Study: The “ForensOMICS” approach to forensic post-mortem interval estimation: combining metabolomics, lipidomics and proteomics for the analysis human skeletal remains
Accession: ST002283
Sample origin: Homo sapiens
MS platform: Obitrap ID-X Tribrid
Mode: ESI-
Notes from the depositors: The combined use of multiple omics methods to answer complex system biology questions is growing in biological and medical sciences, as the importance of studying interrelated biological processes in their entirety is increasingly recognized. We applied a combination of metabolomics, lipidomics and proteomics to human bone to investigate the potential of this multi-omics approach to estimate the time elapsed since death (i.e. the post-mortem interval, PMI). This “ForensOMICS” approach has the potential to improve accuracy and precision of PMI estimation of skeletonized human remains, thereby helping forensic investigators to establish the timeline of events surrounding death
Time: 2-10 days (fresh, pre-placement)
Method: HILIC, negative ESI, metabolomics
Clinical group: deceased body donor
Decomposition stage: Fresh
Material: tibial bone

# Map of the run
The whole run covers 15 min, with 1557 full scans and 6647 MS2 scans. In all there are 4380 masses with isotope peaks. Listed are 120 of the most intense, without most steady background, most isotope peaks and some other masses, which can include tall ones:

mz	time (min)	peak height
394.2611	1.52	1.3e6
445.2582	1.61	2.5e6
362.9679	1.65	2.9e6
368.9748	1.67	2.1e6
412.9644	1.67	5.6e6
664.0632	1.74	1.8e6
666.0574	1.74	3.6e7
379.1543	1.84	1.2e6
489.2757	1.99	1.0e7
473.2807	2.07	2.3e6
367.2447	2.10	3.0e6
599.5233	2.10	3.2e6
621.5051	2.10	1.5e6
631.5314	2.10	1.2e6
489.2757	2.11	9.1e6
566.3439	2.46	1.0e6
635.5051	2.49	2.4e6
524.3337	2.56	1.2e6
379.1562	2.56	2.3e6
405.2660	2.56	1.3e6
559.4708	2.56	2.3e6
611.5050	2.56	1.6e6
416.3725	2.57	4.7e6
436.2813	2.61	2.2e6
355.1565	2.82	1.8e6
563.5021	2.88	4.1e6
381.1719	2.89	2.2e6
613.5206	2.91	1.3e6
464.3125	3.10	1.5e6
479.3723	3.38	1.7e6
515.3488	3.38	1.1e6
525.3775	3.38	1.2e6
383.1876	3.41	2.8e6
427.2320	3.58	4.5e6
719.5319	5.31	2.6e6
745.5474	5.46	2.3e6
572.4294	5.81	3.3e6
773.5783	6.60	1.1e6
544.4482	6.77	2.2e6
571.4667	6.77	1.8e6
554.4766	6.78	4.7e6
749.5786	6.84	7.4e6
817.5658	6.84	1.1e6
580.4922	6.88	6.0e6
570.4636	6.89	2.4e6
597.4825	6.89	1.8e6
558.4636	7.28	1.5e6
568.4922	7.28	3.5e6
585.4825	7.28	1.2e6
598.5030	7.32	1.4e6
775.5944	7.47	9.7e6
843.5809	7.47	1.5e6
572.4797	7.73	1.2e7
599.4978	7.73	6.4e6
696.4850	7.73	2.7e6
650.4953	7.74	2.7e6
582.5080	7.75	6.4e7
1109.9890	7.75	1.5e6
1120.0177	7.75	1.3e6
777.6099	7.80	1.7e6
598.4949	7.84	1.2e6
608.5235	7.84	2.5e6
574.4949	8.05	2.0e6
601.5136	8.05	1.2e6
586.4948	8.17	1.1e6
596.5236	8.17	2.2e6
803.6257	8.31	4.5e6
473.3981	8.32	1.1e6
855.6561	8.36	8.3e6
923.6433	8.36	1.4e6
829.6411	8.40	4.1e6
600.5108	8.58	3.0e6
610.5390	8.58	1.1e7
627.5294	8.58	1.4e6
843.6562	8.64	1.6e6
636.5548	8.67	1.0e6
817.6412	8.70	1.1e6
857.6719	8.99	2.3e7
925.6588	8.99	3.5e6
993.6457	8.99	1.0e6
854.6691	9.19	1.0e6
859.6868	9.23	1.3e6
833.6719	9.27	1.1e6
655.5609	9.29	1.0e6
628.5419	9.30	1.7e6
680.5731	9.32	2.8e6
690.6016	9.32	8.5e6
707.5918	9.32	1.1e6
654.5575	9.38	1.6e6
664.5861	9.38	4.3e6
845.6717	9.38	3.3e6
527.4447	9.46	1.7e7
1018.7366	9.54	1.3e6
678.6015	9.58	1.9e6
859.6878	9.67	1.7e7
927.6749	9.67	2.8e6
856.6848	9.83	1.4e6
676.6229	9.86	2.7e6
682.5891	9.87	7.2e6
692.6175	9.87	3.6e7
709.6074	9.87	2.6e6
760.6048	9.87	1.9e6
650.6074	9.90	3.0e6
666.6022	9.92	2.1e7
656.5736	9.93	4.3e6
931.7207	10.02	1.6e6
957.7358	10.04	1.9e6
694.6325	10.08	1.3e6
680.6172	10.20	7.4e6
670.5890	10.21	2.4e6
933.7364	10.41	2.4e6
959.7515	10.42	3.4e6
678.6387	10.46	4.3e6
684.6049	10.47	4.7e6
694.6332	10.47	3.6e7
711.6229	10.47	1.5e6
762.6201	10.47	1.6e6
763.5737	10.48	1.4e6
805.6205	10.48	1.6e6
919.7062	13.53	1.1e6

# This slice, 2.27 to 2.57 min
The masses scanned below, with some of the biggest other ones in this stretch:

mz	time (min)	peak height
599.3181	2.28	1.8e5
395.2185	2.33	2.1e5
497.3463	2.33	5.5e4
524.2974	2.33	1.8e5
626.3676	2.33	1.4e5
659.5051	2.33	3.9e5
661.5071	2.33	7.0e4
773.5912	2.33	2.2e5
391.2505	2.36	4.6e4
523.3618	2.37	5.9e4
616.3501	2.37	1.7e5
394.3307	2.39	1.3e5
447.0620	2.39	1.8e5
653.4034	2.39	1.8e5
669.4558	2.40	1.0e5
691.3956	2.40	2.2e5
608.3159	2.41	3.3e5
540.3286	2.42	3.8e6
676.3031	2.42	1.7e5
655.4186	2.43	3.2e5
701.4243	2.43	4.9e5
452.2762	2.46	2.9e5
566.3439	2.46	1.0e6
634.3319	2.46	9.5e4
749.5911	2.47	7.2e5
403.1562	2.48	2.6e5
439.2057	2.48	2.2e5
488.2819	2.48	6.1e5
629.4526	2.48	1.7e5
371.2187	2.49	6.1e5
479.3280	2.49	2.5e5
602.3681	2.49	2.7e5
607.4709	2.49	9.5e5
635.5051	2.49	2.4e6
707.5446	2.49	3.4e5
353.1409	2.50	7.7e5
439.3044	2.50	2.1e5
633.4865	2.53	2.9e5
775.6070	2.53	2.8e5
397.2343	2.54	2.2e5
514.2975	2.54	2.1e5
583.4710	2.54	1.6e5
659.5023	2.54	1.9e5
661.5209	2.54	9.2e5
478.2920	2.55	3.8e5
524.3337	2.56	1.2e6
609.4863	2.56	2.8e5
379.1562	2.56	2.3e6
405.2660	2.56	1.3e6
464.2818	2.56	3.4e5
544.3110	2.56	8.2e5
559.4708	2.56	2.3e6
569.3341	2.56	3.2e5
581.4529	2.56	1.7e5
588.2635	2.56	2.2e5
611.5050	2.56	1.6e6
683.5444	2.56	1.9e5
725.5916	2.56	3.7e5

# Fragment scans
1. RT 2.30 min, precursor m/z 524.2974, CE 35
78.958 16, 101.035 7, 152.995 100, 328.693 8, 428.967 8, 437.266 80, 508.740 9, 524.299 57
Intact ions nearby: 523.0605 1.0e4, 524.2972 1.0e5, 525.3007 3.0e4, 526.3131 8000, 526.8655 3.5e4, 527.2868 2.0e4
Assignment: Likely the lipid LPS 18:0 (C24H48NO9P, [M-H]-).
Assigned peaks: 78.958: O3P-; 152.995: C3H6O5P-; 437.266: C21H42O7P- loss of C3H5NO2; 524.299: C24H47NO9P- (precursor)

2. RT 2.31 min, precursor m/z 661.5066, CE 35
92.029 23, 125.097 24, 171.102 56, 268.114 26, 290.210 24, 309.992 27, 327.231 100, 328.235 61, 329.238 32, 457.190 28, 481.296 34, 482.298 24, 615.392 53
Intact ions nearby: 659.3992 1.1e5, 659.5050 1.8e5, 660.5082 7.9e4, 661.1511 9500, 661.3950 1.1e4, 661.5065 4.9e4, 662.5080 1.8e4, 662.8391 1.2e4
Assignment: Ion formula probably C36H72N2O6P-. What was isolated is the M+2 isotope of that ion.

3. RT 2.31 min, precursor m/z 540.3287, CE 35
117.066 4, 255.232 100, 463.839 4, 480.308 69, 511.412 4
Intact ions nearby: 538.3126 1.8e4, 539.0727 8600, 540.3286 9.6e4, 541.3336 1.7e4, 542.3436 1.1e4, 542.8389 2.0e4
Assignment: LPC 16:0, C24H50NO7P, [M+HCOO]-; lysophosphatidylcholine by its class-specific fragments. Branching and the place of the chain on the backbone are not determined.
Assigned peaks: 255.232: C16H31O2-; 480.308: C23H47NO7P- loss of C2H4O2

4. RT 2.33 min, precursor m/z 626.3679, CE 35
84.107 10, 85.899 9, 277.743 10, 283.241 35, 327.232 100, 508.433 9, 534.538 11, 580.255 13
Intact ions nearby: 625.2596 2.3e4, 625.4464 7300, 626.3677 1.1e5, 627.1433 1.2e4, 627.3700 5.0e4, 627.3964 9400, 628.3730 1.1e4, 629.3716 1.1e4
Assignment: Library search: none. Ranked ion formulas (unconfirmed): C36H52NO8- 0.20.

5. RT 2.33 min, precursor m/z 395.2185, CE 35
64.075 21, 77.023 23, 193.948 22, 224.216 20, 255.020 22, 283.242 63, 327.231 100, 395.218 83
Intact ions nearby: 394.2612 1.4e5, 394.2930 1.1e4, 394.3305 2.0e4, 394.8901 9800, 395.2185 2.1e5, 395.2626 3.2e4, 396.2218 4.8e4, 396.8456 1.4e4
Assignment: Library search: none. Ranked ion formulas (unconfirmed): C25H31O4- 0.29.

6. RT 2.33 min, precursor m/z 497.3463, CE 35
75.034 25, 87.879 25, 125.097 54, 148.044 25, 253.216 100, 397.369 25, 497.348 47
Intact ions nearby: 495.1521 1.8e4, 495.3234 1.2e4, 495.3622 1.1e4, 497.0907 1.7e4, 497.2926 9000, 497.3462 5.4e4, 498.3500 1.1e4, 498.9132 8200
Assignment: Ion formula probably C28H49O7-.
Assigned peaks: 125.097: C8H13O-; 253.216: C16H29O2-; 397.369: C25H49O3- loss of C3O4; 497.348: C28H49O7- (precursor)

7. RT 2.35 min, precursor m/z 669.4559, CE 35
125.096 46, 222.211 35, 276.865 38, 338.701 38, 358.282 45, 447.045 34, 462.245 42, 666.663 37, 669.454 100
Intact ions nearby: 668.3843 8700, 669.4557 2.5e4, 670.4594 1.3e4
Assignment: The ion is C37H65O10-. A better scan would help confirm this. Much of the strong signal is not assigned to this ion.

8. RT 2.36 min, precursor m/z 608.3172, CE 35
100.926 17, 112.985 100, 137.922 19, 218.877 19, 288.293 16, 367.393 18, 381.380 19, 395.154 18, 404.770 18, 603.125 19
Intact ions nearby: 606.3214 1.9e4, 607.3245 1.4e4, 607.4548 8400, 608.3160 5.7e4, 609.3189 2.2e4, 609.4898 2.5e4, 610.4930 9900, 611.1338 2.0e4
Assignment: Appears at about the same time as scan 3, and the two masses fit one molecule, C24H50NO7P, as [M+HCOO]- there and [M+HCOO+HCOONa]- here. So this ion is probably C26H52NNaO11P-.
Assigned peaks: 112.985: C2H2NaO4-

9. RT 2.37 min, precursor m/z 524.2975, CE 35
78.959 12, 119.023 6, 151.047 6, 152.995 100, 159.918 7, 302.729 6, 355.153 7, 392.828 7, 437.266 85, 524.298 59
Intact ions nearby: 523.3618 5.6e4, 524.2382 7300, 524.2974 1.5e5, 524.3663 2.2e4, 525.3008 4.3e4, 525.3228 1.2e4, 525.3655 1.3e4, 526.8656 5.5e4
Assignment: The ion is C24H47NO9P-.
Assigned peaks: 78.959: O3P-; 152.995: C3H6O5P-; 355.153: C14H28O8P-; 437.266: C21H42O7P- loss of C3H5NO2; 524.298: C24H47NO9P- (precursor)

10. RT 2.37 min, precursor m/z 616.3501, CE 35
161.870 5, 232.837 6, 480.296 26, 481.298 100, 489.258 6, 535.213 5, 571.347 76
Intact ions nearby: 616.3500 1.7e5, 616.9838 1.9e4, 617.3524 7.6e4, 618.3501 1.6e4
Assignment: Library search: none. Ranked ion formulas (unconfirmed): C34H50NO9- 0.13.

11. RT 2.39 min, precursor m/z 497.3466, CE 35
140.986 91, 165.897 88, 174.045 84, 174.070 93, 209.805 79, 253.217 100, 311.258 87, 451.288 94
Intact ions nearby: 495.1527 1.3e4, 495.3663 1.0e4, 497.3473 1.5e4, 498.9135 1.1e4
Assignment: The ion is C28H49O7-. A better scan would help confirm this.

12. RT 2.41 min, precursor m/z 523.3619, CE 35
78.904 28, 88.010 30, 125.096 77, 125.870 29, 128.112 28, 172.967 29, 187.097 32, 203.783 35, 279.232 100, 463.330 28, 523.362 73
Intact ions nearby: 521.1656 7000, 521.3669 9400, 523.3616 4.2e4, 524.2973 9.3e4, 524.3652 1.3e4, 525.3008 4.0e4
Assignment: Ion formula probably C30H51O7-.
Assigned peaks: 125.096: C8H13O-; 187.097: C9H15O4-; 279.232: C18H31O2-; 523.362: C30H51O7- (precursor)

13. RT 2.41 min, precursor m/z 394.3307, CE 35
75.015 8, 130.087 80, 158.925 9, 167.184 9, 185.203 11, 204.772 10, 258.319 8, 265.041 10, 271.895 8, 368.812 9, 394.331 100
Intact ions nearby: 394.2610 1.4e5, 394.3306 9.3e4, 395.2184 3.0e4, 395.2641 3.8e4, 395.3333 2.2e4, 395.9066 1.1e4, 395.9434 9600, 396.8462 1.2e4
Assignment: The ion is C24H44NO3-. A better scan would help confirm this. The spectrum may be mixed.

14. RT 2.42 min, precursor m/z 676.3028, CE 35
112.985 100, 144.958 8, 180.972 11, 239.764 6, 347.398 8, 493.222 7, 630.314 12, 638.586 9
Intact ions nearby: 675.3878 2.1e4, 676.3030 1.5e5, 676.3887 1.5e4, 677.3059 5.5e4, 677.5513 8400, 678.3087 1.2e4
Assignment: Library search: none. Formula: undetermined.

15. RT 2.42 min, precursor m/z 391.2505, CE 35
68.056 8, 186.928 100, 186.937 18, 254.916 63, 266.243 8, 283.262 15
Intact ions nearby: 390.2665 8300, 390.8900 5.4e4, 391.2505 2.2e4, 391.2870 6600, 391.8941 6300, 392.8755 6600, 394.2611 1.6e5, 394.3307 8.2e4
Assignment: Ion formula probably C20H39O5S-. A better scan would help confirm this. Much of the strong signal is not assigned to this ion. The spectrum may be mixed.

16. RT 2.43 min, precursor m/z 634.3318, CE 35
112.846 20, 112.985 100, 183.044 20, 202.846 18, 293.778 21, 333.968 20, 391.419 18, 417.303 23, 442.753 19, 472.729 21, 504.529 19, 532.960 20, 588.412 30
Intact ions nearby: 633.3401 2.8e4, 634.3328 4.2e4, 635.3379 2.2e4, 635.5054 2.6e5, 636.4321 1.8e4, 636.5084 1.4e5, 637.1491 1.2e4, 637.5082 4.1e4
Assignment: Ion formula probably C28H54NNaO11P-. This ion alone may not settle the call.

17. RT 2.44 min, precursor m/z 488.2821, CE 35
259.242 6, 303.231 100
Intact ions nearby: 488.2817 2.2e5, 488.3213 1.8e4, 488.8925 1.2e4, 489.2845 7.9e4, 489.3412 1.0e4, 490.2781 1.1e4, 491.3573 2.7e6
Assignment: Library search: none. Ranked ion formulas (unconfirmed): C31H38NO4- 0.25.

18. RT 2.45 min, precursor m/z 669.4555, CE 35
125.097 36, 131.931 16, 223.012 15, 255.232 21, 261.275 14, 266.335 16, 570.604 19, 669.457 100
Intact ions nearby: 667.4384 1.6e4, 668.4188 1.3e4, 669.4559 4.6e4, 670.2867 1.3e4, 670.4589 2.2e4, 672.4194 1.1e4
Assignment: The ion is C37H65O10-. A better scan would help confirm this.

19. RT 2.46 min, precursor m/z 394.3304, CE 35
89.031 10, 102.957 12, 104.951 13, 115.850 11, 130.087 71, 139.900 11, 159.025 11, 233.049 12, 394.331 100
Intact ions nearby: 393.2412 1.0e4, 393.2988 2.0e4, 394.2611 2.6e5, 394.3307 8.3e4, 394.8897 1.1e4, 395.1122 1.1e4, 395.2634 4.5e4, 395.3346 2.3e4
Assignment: The ion is C24H44NO3-. A better scan would help confirm this. The spectrum may be mixed.

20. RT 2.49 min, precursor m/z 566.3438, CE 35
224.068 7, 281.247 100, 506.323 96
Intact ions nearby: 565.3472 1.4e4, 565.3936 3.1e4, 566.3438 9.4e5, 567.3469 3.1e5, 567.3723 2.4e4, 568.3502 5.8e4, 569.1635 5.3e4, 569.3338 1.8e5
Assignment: Level 3: LPC 18:1 | C26H52NO7P | [M+HCOO]-.
Assigned peaks: 224.068: C7H15NO5P-; 281.247: C18H33O2-; 506.323: C25H49NO7P- loss of C2H4O2

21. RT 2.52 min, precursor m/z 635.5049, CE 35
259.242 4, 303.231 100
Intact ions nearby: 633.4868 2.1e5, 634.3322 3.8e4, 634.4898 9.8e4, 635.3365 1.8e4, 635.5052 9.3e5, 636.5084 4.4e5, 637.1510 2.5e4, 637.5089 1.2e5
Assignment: Tentatively CCC=CCC=CCC=CCC=CCCCCCCC(=O)OC(C=CCC=CCC=CCCCCC)CCCCCCCC(=O)O or a related isomer (C42H68O4, [M-H]-).
Assigned peaks: 259.242: C19H31-; 303.231: C20H31O2-

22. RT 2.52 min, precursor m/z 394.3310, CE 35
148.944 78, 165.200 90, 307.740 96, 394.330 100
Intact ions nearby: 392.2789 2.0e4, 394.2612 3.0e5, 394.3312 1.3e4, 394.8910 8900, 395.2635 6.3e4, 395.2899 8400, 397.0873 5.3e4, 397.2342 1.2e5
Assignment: The ion is C24H44NO3-. A better scan would help confirm this. Much of the strong signal is not assigned to this ion. The spectrum may be mixed.

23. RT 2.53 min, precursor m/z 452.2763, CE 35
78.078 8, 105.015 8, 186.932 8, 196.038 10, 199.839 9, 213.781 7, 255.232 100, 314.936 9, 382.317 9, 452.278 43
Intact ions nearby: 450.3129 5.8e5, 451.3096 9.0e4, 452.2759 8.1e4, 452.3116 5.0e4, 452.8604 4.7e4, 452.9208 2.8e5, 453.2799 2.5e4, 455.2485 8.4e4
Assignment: Ion formula probably C21H43NO7P-. The spectrum may be mixed.
Assigned peaks: 255.232: C16H31O2-; 452.278: C21H43NO7P- (precursor)

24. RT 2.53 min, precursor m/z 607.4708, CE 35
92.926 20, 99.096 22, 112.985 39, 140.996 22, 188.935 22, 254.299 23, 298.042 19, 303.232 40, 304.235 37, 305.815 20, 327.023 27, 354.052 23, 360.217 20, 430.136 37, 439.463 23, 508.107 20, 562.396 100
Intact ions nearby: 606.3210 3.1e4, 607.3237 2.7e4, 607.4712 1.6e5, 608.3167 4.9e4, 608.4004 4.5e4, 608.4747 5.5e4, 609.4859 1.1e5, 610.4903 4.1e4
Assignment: Ion formula probably C40H63O4-. A better scan would help confirm this. Much of the strong signal is not assigned to this ion.

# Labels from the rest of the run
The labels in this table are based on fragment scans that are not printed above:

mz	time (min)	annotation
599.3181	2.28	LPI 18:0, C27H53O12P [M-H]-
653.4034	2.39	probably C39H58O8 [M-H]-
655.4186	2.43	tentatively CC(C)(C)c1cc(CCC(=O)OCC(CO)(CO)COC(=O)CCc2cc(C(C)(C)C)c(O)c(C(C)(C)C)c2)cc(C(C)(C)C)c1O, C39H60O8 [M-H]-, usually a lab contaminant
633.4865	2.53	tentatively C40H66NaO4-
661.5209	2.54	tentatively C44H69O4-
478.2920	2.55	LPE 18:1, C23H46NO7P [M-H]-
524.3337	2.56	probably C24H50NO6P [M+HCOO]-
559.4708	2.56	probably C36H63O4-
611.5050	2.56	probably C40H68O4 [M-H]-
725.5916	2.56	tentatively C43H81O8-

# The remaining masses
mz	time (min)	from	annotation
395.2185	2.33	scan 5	no label
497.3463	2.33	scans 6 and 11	tentatively C28H49O7-
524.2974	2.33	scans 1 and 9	likely LPS 18:0, C24H48NO9P [M-H]-
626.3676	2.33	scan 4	no label
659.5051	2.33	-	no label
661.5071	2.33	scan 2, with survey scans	probably an isotope peak of 659.5051
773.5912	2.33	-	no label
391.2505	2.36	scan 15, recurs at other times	tentatively C20H39O5S- (the spectrum may be mixed) (perhaps background, or a peak's tail)
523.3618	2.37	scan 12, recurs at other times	tentatively C30H51O7- (perhaps background, or a peak's tail)
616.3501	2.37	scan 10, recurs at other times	no label (perhaps background, or a peak's tail)
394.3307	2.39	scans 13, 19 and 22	probably C24H44NO3- (the spectrum may be mixed)
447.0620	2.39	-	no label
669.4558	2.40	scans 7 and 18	probably C37H65O10- (the spectrum may be mixed)
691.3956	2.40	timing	probably [M+Cl]- of the molecule that gives 655.4186 (C39H60O8), usually a lab contaminant
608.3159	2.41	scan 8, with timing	probably [M+HCOO+HCOONa]- of the molecule that gives 540.3286 (LPC 16:0)
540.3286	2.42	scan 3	LPC 16:0, C24H50NO7P [M+HCOO]-
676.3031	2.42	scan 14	no label
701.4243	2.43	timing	probably [M+HCOO]- of the molecule that gives 655.4186 (C39H60O8), usually a lab contaminant
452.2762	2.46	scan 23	tentatively C21H43NO7P- (the spectrum may be mixed)
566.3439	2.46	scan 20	LPC 18:1, C26H52NO7P [M+HCOO]-
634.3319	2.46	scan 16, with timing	probably [M+HCOO+HCOONa]- of the molecule that gives 566.3439 (LPC 18:1)
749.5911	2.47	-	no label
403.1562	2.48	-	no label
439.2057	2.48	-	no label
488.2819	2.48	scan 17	no label
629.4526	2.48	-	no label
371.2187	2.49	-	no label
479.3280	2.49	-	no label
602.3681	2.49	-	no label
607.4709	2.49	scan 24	tentatively C40H63O4- (the spectrum may be mixed)
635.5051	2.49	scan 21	tentatively CCC=CCC=CCC=CCC=CCCCCCCC(=O)OC(C=CCC=CCC=CCCCCC)CCCCCCCC(=O)O or an isomer, C42H68O4 [M-H]-
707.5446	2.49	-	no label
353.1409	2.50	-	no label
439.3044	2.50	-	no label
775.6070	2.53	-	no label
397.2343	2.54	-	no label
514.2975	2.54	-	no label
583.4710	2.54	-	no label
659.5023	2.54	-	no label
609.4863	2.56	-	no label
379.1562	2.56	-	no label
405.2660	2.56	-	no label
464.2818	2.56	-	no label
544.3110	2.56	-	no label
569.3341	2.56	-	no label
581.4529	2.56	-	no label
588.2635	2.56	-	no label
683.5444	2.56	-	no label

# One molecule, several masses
- At 2.42 min, 2 masses probably come from one molecule, LPC 16:0 (C24H50NO7P): 540.3286 [M+HCOO]- and 608.3159 [M+HCOO+HCOONa]-.
- At 2.43 min, 3 masses probably come from one molecule, tentatively CC(C)(C)c1cc(CCC(=O)OCC(CO)(CO)COC(=O)CCc2cc(C(C)(C)C)c(O)c(C(C)(C)C)c2)cc(C(C)(C)C)c1O (C39H60O8), usually a lab contaminant: 655.4186 [M-H]-, 701.4243 [M+HCOO]- and 691.3956 [M+Cl]-.
- At 2.46 min, 2 masses probably come from one molecule, LPC 18:1 (C26H52NO7P): 566.3439 [M+HCOO]- and 634.3319 [M+HCOO+HCOONa]-.